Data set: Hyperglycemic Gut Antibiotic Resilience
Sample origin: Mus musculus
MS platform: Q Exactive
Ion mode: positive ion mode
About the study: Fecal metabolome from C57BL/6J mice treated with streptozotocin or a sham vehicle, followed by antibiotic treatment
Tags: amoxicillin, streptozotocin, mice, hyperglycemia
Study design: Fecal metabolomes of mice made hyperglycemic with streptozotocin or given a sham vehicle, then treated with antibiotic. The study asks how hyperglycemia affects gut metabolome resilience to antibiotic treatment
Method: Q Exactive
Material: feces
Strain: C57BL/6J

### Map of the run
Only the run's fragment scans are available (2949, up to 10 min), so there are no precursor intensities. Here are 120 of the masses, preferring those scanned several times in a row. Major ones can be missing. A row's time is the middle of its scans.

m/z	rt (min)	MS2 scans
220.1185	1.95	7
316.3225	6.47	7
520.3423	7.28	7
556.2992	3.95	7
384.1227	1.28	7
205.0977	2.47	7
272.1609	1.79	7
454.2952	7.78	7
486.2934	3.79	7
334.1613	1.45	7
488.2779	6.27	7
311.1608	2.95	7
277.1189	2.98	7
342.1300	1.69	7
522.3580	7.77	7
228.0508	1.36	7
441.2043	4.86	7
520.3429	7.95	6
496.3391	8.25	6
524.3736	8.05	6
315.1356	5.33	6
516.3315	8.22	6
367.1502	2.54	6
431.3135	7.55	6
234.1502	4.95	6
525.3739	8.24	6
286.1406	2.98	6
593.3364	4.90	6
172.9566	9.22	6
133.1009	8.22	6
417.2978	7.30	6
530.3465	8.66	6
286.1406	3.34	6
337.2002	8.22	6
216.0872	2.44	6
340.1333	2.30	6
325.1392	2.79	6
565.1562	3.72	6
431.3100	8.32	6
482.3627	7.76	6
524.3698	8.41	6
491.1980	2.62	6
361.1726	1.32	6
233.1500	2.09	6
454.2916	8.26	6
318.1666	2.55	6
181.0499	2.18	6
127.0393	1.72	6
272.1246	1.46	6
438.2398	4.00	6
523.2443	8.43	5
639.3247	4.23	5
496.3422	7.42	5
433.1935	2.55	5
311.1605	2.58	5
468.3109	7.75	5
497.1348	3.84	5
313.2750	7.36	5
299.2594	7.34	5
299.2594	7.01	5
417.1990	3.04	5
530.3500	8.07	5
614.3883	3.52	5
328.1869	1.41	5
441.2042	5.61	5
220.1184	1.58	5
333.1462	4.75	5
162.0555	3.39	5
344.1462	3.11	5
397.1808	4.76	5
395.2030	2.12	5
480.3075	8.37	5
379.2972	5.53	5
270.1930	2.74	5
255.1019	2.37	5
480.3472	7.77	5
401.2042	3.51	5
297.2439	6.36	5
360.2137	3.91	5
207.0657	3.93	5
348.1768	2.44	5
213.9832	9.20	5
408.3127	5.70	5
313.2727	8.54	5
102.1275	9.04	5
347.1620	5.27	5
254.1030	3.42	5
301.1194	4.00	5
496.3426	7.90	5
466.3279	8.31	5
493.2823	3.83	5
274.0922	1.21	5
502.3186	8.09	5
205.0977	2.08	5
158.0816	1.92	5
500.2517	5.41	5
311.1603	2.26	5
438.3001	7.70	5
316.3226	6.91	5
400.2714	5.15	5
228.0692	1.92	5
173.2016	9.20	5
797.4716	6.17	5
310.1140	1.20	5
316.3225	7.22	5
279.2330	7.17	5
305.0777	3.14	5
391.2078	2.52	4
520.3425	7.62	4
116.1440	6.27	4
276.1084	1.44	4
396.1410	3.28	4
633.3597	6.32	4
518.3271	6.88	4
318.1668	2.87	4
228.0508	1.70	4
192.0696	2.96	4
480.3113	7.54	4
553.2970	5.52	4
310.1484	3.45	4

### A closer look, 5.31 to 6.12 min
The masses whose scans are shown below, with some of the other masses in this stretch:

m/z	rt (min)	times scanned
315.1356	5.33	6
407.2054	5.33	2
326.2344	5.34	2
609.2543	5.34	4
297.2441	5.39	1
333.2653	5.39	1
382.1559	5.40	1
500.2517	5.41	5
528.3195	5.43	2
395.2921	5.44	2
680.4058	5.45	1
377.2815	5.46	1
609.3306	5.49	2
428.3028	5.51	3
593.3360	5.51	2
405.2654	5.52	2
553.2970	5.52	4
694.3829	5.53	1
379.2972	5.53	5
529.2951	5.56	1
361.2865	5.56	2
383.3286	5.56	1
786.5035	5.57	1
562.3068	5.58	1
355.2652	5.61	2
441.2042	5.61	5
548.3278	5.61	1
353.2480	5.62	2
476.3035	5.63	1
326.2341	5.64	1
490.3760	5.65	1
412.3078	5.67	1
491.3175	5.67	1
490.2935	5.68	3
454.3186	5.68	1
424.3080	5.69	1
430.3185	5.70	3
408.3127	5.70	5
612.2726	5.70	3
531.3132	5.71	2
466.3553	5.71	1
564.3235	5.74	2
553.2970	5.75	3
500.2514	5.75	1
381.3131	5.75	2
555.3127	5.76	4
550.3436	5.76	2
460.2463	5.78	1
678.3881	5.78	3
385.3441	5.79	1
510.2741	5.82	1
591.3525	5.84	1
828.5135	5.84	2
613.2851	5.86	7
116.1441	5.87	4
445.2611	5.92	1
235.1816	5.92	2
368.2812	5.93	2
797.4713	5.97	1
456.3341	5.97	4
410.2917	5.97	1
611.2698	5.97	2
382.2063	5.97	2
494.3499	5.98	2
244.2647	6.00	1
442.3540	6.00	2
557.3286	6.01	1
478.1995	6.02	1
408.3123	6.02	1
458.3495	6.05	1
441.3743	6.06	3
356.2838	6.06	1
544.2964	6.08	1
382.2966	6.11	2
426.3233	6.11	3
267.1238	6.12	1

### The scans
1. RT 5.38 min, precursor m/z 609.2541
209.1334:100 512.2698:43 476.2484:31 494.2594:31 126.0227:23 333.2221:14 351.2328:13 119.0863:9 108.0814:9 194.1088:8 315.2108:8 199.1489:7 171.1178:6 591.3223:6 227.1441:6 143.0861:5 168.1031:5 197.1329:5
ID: Fragments: 512.2698 C26H42NO7S+, 494.2594 C23H44NO6S2+. Tentative composition C26H45N2O10S2+. Confidence 0.76. Likely class: Steroids and steroid derivatives.
Structure candidates for C26H41NO10S2 [M+NH4]+, most likely first: CC(CCC(=O)NCCS(=O)(=O)O)C1CCC2C3C(=O)CC4CC(=O)CCC4(C)C3CC(OS(=O)(=O)O)C12C (in silico): 0.11 | CC(CCC(=O)NCCS(=O)(=O)O)C1CCC2C3C(OS(=O)(=O)O)CC4=CC(=O)CCC4(C)C3CC(O)C12C (in silico): 0.04 | something else: 0.85

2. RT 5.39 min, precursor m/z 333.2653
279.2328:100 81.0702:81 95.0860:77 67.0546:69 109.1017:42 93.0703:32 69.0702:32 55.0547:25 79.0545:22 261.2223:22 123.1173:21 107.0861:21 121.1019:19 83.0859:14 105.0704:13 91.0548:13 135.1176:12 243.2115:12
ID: Losses from the precursor: 3 H2O to 279.2328. Tentative composition C18H37O5+. Another ion of the same compound would help confirm this. Confidence 0.82.

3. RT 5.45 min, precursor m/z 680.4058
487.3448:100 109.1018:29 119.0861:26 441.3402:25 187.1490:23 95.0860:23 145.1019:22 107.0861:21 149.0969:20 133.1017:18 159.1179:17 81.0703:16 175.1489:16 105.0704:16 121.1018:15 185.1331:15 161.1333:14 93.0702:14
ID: Fragment formulas: 487.3448 C30H47O5+, 441.3402 C29H45O3+, 119.0861 C9H11+, 109.1018 C8H13+. Likely formula C36H54O11 ([M+NH4]+, ion C36H58NO11+). Confidence 0.98.

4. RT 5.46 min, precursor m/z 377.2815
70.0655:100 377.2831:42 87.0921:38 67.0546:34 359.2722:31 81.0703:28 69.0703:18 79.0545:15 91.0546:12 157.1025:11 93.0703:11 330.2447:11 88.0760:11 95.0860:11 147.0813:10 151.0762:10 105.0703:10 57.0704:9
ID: Fragments: 87.0921 C4H11N2+, 70.0655 C4H8N+, 67.0546 C5H7+. The ion is C22H37N2O3+. Confidence 0.98.

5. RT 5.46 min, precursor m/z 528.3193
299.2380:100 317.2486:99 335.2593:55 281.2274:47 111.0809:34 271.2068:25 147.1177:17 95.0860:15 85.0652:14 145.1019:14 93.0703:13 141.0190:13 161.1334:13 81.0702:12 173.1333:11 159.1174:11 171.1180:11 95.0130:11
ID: Fragment formulas: 335.2593 C21H35O3+, 317.2486 C21H33O2+, 299.2380 C21H31O+. Likely formula C27H42O9 ([M+NH4]+, ion C27H46NO9+). Confidence 0.98. Likely class: Steroids and steroid derivatives.
Structure candidates for C27H42O9 [M+NH4]+, most likely first: 17alpha-hydroxypregnanolone glucuronide, CC(=O)C1(O)CCC2C3CCC4CC(OC5OC(C(=O)O)C(O)C(O)C5O)CCC4(C)C3CCC21C: 0.10 | something else: 0.90

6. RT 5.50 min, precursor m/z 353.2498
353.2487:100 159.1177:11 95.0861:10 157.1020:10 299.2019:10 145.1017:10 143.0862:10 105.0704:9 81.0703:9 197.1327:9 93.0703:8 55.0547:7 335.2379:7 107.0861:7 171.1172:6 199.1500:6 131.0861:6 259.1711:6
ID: Assigned product ions: 299.2019 C20H27O2+, 159.1177 C12H15+, 157.1020 C12H13+, 145.1017 C11H13+, 143.0862 C11H11+, 95.0861 C7H11+. Tentative composition C24H33O2+. Confidence 0.81. Likely class: Steroids and steroid derivatives.

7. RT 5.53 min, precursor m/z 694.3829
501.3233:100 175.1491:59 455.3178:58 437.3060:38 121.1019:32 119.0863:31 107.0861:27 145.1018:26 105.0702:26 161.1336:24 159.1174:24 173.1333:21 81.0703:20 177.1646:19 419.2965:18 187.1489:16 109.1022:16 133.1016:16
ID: Assigned ions: 501.3233 C30H45O6+, 175.1491 C13H19+. Likely formula C36H52O12 ([M+NH4]+, ion C36H56NO12+). Confidence 0.99.

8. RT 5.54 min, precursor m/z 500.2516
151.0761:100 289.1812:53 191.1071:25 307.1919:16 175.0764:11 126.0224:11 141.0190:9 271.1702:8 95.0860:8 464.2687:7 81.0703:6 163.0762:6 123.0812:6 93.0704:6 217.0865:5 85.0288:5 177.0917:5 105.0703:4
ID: Peaks explained: 289.1812 C18H25O3+, 151.0761 C9H11O2+. Likely formula C24H34O10 ([M+NH4]+, ion C24H38NO10+). Confidence 0.98.

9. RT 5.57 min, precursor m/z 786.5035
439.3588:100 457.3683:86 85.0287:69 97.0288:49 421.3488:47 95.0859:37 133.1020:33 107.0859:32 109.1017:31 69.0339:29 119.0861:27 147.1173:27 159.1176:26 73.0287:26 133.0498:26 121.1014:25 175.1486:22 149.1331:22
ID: Assigned product ions: 457.3683 C30H49O3+, 439.3588 C30H47O2+. Likely formula C41H68O13 ([M+NH4]+, ion C41H72NO13+). Confidence 0.97. Likely class: Prenol lipids.

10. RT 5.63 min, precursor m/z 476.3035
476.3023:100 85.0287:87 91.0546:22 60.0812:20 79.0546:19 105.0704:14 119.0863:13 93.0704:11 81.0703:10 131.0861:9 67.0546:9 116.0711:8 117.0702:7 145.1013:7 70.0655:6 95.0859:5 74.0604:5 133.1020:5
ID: Tentatively the lipid CAR 20:6;O2 (C27H41NO6, [M+H]+). Confidence 0.69.

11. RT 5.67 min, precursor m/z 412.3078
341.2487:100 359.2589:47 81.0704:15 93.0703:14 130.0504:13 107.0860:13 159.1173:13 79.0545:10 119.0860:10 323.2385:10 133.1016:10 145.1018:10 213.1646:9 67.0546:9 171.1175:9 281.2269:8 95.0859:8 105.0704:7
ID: Assigned ions: 359.2589 C23H35O3+, 341.2487 C23H33O2+, 81.0704 C6H9+. The ion is C23H42NO5+. Confidence 1.00. Likely class: Steroids and steroid derivatives.

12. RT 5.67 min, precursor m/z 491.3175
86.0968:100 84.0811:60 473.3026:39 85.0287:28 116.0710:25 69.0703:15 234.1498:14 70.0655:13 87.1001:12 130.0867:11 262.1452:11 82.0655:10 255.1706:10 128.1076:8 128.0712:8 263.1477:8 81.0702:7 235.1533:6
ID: The ion is C27H43N2O6+. Confidence 0.97.

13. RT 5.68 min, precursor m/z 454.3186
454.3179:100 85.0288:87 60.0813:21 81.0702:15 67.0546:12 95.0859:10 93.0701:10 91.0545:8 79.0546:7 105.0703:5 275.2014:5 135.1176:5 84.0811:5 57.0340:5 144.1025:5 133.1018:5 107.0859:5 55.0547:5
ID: Assigned product ions: 85.0288 C4H5O2+, 60.0813 C3H10N+. [M+H]+ of CAR 18:3;O2, C25H43NO6 (rule-based lipid annotation).

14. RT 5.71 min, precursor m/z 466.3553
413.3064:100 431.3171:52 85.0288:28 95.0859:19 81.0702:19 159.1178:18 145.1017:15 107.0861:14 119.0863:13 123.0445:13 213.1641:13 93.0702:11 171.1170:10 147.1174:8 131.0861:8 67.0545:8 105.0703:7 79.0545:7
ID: Assigned ions: 431.3171 C27H43O4+, 413.3064 C27H41O3+. Level 3: related to the [M+NH4]+ ion of 12-Ketolithocholic acid, CC(CCC(=O)O)C1CCC2C3CCC4CC(O)CCC4(C)C3CC(=O)C12C, with +C3H6O (+58.0419 Da). (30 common, 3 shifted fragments) That gives C27H44O5 ([M+NH4]+). The formula is firmer than the structure.

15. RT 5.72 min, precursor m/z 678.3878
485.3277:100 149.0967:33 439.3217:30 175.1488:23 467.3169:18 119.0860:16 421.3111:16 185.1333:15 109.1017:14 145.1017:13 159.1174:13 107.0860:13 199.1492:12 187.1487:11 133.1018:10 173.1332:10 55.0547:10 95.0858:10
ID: Fragments: 485.3277 C30H45O5+, 439.3217 C29H43O3+, 175.1488 C13H19+. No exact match. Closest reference: Ilexhainanoside D, CC1(C)CCC2(C(=O)OC3OC(CO)C(O)C(O)C3O)CCC3(C)C(=CCC4C5(C)CCC(O)C(C)(C(=O)O)C5CCC43C)C2C1O ([M+NH4]+ 682.4161), shifted by -4.0313 (-H4). 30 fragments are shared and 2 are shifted. So [M+NH4]+ of C36H52O11. The scaffold is a hypothesis.

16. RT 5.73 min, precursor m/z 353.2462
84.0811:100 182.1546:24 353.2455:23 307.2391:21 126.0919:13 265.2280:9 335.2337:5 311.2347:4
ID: Fragments: 335.2337 C19H31N2O3+, 307.2391 C18H31N2O2+, 265.2280 C16H29N2O+, 182.1546 C11H20NO+, 126.0919 C7H12NO+, 84.0811 C5H10N+. Tentative composition C19H33N2O4+. Confidence 0.78.

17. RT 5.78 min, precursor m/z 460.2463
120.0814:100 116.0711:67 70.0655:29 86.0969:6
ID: Peaks explained: 120.0814 C8H10N+, 116.0711 C5H10NO2+, 86.0969 C5H12N+, 70.0655 C4H8N+. The ion is C24H34N3O6+. Confidence 0.97. Likely class: Carboxylic acids and derivatives.

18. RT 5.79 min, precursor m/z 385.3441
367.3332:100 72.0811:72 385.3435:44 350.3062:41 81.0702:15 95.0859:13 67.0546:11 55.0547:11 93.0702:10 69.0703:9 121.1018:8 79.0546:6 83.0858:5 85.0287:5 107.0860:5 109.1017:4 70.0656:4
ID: Peaks explained: 367.3332 C22H43N2O2+, 350.3062 C22H40NO2+, 72.0811 C4H10N+. Likely formula C22H44N2O3 ([M+H]+, ion C22H45N2O3+). Confidence 0.95.

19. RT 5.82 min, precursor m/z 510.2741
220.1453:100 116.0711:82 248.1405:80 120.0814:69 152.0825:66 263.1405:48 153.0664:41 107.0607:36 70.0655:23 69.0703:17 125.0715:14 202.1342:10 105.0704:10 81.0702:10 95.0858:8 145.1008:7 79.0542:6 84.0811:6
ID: Fragment formulas: 248.1405 C13H18N3O2+, 220.1453 C12H18N3O+, 116.0711 C5H10NO2+. Likely formula C27H35N5O5 ([M+H]+, ion C27H36N5O5+). Confidence 0.98. Likely class: Carboxylic acids and derivatives.

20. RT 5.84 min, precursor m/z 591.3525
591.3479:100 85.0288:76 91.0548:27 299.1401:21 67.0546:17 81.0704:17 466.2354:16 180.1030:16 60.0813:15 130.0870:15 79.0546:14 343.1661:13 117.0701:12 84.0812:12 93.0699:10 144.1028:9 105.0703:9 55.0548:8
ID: Fragments with one fitting formula: 91.0548 C7H7+, 85.0288 C4H5O2+, 81.0704 C6H9+, 67.0546 C5H7+, 60.0813 C3H10N+.

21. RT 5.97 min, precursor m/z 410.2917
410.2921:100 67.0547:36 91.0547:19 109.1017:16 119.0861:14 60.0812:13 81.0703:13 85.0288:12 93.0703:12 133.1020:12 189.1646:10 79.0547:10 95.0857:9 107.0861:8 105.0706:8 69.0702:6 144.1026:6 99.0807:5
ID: Fragment formulas: 109.1017 C8H13+, 91.0547 C7H7+, 67.0547 C5H7+. Likely formula C23H39NO5 ([M+H]+, ion C23H40NO5+). Confidence 0.80.

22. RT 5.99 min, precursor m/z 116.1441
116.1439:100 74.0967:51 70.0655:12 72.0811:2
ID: Losses from the precursor: C3H6 to 74.0967. Fragment formulas: 74.0967 C4H12N+, 72.0811 C4H10N+. Likely formula C7H17N ([M+H]+, ion C7H18N+). Confidence 0.89. Likely class: Organonitrogen compounds.
Structure candidates for C7H17N [M+H]+, most likely first: Butylisopropylamine, CCCCNC(C)C: 0.17 | methanidyl(dipropyl)azanium, [CH2-][NH+](CCC)CCC: 0.03 | something else: 0.80

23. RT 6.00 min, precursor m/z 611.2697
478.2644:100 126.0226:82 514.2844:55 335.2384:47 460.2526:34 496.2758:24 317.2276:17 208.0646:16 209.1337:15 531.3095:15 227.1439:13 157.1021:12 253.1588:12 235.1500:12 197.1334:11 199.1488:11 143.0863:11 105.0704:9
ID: Losses from the precursor: SO3 to 531.3095. Assigned product ions: 514.2844 C26H44NO7S+, 126.0226 C2H8NO3S+. Likely formula C26H43NO10S2 ([M+NH4]+, ion C26H47N2O10S2+). Confidence 0.84.
Structure candidates for C26H43NO10S2 [M+NH4]+, most likely first: CC(CCC(=O)NCCS(=O)(=O)O)C1CCC2C3C(=O)CC4CC(OS(=O)(=O)O)CCC4(C)C3CC(O)C12C (in silico): 0.06 | CC(CCC(=O)NCCS(=O)(=O)O)C1CCC2C3C(OS(=O)(=O)O)CC4CC(=O)CCC4(C)C3CC(O)C12C (in silico): 0.04 | something else: 0.90

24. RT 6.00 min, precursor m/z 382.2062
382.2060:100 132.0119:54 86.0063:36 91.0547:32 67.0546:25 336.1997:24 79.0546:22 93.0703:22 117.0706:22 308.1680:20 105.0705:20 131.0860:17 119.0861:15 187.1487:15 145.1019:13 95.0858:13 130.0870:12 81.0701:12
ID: Losses from the precursor: CH2O2 to 336.1997. Fragment formulas: 132.0119 C4H6NO2S+, 91.0547 C7H7+, 86.0063 C3H4NS+, 67.0546 C5H7+. Tentative composition C20H32NO4S+. Confidence 0.78.

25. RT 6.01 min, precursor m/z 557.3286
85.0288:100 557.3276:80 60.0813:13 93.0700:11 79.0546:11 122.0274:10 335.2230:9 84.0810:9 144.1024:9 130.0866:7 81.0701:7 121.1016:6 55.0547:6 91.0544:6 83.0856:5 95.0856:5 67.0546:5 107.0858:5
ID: Fragments with one fitting formula: 93.0700 C7H9+, 85.0288 C4H5O2+, 84.0810 C5H10N+, 79.0546 C6H7+, 60.0813 C3H10N+.

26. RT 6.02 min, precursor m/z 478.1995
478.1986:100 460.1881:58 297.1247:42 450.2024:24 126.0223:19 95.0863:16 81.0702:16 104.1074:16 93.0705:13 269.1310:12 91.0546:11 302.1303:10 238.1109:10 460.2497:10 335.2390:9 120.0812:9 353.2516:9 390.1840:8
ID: Losses from the precursor: H2O to 460.1881, CO to 450.2024. Assigned product ions: 460.1881 C26H26N3O5+, 450.2024 C25H28N3O5+, 297.1247 C17H17N2O3+, 95.0863 C7H11+. Tentative composition C26H28N3O6+. Confidence 0.55.

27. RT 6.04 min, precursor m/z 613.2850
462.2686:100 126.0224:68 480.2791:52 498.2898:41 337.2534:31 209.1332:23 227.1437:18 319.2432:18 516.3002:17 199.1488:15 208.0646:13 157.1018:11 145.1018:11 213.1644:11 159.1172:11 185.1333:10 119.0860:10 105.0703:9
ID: Fragment formulas: 480.2791 C22H42NO10+, 462.2686 C22H40NO9+, 227.1437 C16H19O+, 126.0224 C2H8NO3S+. Tentatively 3-Sulfocholyltaurine, CC(CCC(=O)NCCS(=O)(=O)O)C1CCC2C3C(O)CC4CC(OS(=O)(=O)O)CCC4(C)C3CC(O)C12C or a related isomer (C26H45NO10S2, [M+NH4]+). Confidence 0.52. Likely class: Steroids and steroid derivatives.
Structure candidates for C26H45NO10S2 [M+NH4]+, most likely first: 3-Sulfocholyltaurine, CC(CCC(=O)NCCS(=O)(=O)O)C1CCC2C3C(O)CC4CC(OS(=O)(=O)O)CCC4(C)C3CC(O)C12C: 0.26 | CC(CCC(=O)NCCS(=O)(=O)O)C1CCC2C3C(OS(=O)(=O)O)CC4CC(O)CCC4(C)C3CC(O)C12C: 0.16 | something else: 0.58

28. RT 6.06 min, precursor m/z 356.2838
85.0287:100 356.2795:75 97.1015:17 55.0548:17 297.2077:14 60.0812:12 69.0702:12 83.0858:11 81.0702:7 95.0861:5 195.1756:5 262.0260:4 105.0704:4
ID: Likely formula C20H37NO4 ([M+H]+, ion C20H38NO4+). This scan alone may not settle the call. Confidence 0.75.

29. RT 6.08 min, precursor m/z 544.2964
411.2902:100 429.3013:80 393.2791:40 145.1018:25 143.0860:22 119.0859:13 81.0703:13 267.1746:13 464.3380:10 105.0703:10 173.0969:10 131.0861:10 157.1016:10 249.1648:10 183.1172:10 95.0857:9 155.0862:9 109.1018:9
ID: Losses from the precursor: SO3 to 464.3380. Assigned ions: 145.1018 C11H13+, 143.0860 C11H11+, 119.0859 C9H11+. Likely formula C27H42O8S ([M+NH4]+, ion C27H46NO8S+).

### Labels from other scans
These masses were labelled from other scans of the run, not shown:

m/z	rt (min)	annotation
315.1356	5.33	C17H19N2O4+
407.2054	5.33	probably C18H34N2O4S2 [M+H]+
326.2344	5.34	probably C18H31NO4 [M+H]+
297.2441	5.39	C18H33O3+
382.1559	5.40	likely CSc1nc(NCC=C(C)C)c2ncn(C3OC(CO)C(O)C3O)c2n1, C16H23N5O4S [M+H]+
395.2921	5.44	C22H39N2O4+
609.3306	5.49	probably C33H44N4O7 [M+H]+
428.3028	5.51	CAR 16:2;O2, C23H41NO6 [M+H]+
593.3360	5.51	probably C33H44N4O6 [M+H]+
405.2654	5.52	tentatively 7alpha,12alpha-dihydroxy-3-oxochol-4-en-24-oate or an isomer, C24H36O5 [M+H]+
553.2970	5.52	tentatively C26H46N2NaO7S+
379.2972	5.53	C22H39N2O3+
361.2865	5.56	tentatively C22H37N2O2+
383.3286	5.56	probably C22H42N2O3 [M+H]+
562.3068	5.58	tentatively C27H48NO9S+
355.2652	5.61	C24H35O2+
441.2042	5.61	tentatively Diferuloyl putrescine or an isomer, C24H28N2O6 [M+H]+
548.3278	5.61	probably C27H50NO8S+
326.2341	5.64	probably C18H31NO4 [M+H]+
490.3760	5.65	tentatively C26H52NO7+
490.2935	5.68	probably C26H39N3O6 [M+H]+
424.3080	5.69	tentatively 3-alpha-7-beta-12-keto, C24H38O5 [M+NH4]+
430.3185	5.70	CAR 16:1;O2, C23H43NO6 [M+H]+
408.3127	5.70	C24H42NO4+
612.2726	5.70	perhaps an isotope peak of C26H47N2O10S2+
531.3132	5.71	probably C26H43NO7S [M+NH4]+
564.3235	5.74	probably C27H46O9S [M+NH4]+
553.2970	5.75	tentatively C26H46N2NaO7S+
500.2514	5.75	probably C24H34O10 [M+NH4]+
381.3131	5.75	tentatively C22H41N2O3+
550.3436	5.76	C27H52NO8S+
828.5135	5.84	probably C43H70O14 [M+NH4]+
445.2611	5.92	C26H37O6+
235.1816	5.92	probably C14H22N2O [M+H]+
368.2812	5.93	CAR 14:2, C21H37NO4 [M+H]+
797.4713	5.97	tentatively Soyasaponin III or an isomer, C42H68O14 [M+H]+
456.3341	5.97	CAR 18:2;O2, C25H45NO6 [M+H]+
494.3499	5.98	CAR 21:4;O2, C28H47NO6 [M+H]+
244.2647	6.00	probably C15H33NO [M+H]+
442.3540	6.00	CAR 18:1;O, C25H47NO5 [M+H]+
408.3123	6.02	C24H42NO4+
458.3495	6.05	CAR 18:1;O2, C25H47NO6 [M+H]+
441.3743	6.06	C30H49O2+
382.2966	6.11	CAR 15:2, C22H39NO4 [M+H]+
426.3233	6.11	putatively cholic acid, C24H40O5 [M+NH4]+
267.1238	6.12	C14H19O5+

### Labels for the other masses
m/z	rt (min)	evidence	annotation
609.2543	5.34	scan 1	tentatively C26H45N2O10S2+
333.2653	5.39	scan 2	tentatively C18H37O5+
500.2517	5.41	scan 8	probably C24H34O10 [M+NH4]+
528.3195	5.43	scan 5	probably C27H42O9 [M+NH4]+
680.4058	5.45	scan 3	probably C36H54O11 [M+NH4]+
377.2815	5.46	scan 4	C22H37N2O3+
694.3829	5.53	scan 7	probably C36H52O12 [M+NH4]+
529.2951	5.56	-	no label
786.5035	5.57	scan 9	probably C41H68O13 [M+NH4]+
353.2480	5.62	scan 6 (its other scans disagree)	tentatively C24H33O2+
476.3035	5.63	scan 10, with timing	tentatively CAR 20:6;O2, C27H41NO6 [M+H]+, though it may just be [M+Na]+ of the molecule that gives 454.3186 (CAR 18:3;O2)
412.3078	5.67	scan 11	C23H42NO5+
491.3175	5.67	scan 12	C27H43N2O6+
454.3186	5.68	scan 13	CAR 18:3;O2, C25H43NO6 [M+H]+
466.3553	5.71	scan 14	probably C27H44O5 [M+NH4]+
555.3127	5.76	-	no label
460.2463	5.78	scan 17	C24H34N3O6+
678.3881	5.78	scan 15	probably C36H52O11 [M+NH4]+
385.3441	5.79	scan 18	probably C22H44N2O3 [M+H]+
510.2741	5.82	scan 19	probably C27H35N5O5 [M+H]+
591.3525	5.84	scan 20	no label
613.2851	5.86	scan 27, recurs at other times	tentatively 3-Sulfocholyltaurine or an isomer, C26H45NO10S2 [M+NH4]+ (perhaps background, or a peak's tail)
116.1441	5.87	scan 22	probably C7H17N [M+H]+
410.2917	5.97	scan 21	probably C23H39NO5 [M+H]+
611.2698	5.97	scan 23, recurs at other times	probably C26H43NO10S2 [M+NH4]+ (perhaps background, or a peak's tail)
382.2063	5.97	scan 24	tentatively C20H32NO4S+
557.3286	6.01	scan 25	no label
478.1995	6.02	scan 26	tentatively C26H28N3O6+
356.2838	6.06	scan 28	probably C20H37NO4 [M+H]+
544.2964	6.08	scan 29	probably C27H42O8S [M+NH4]+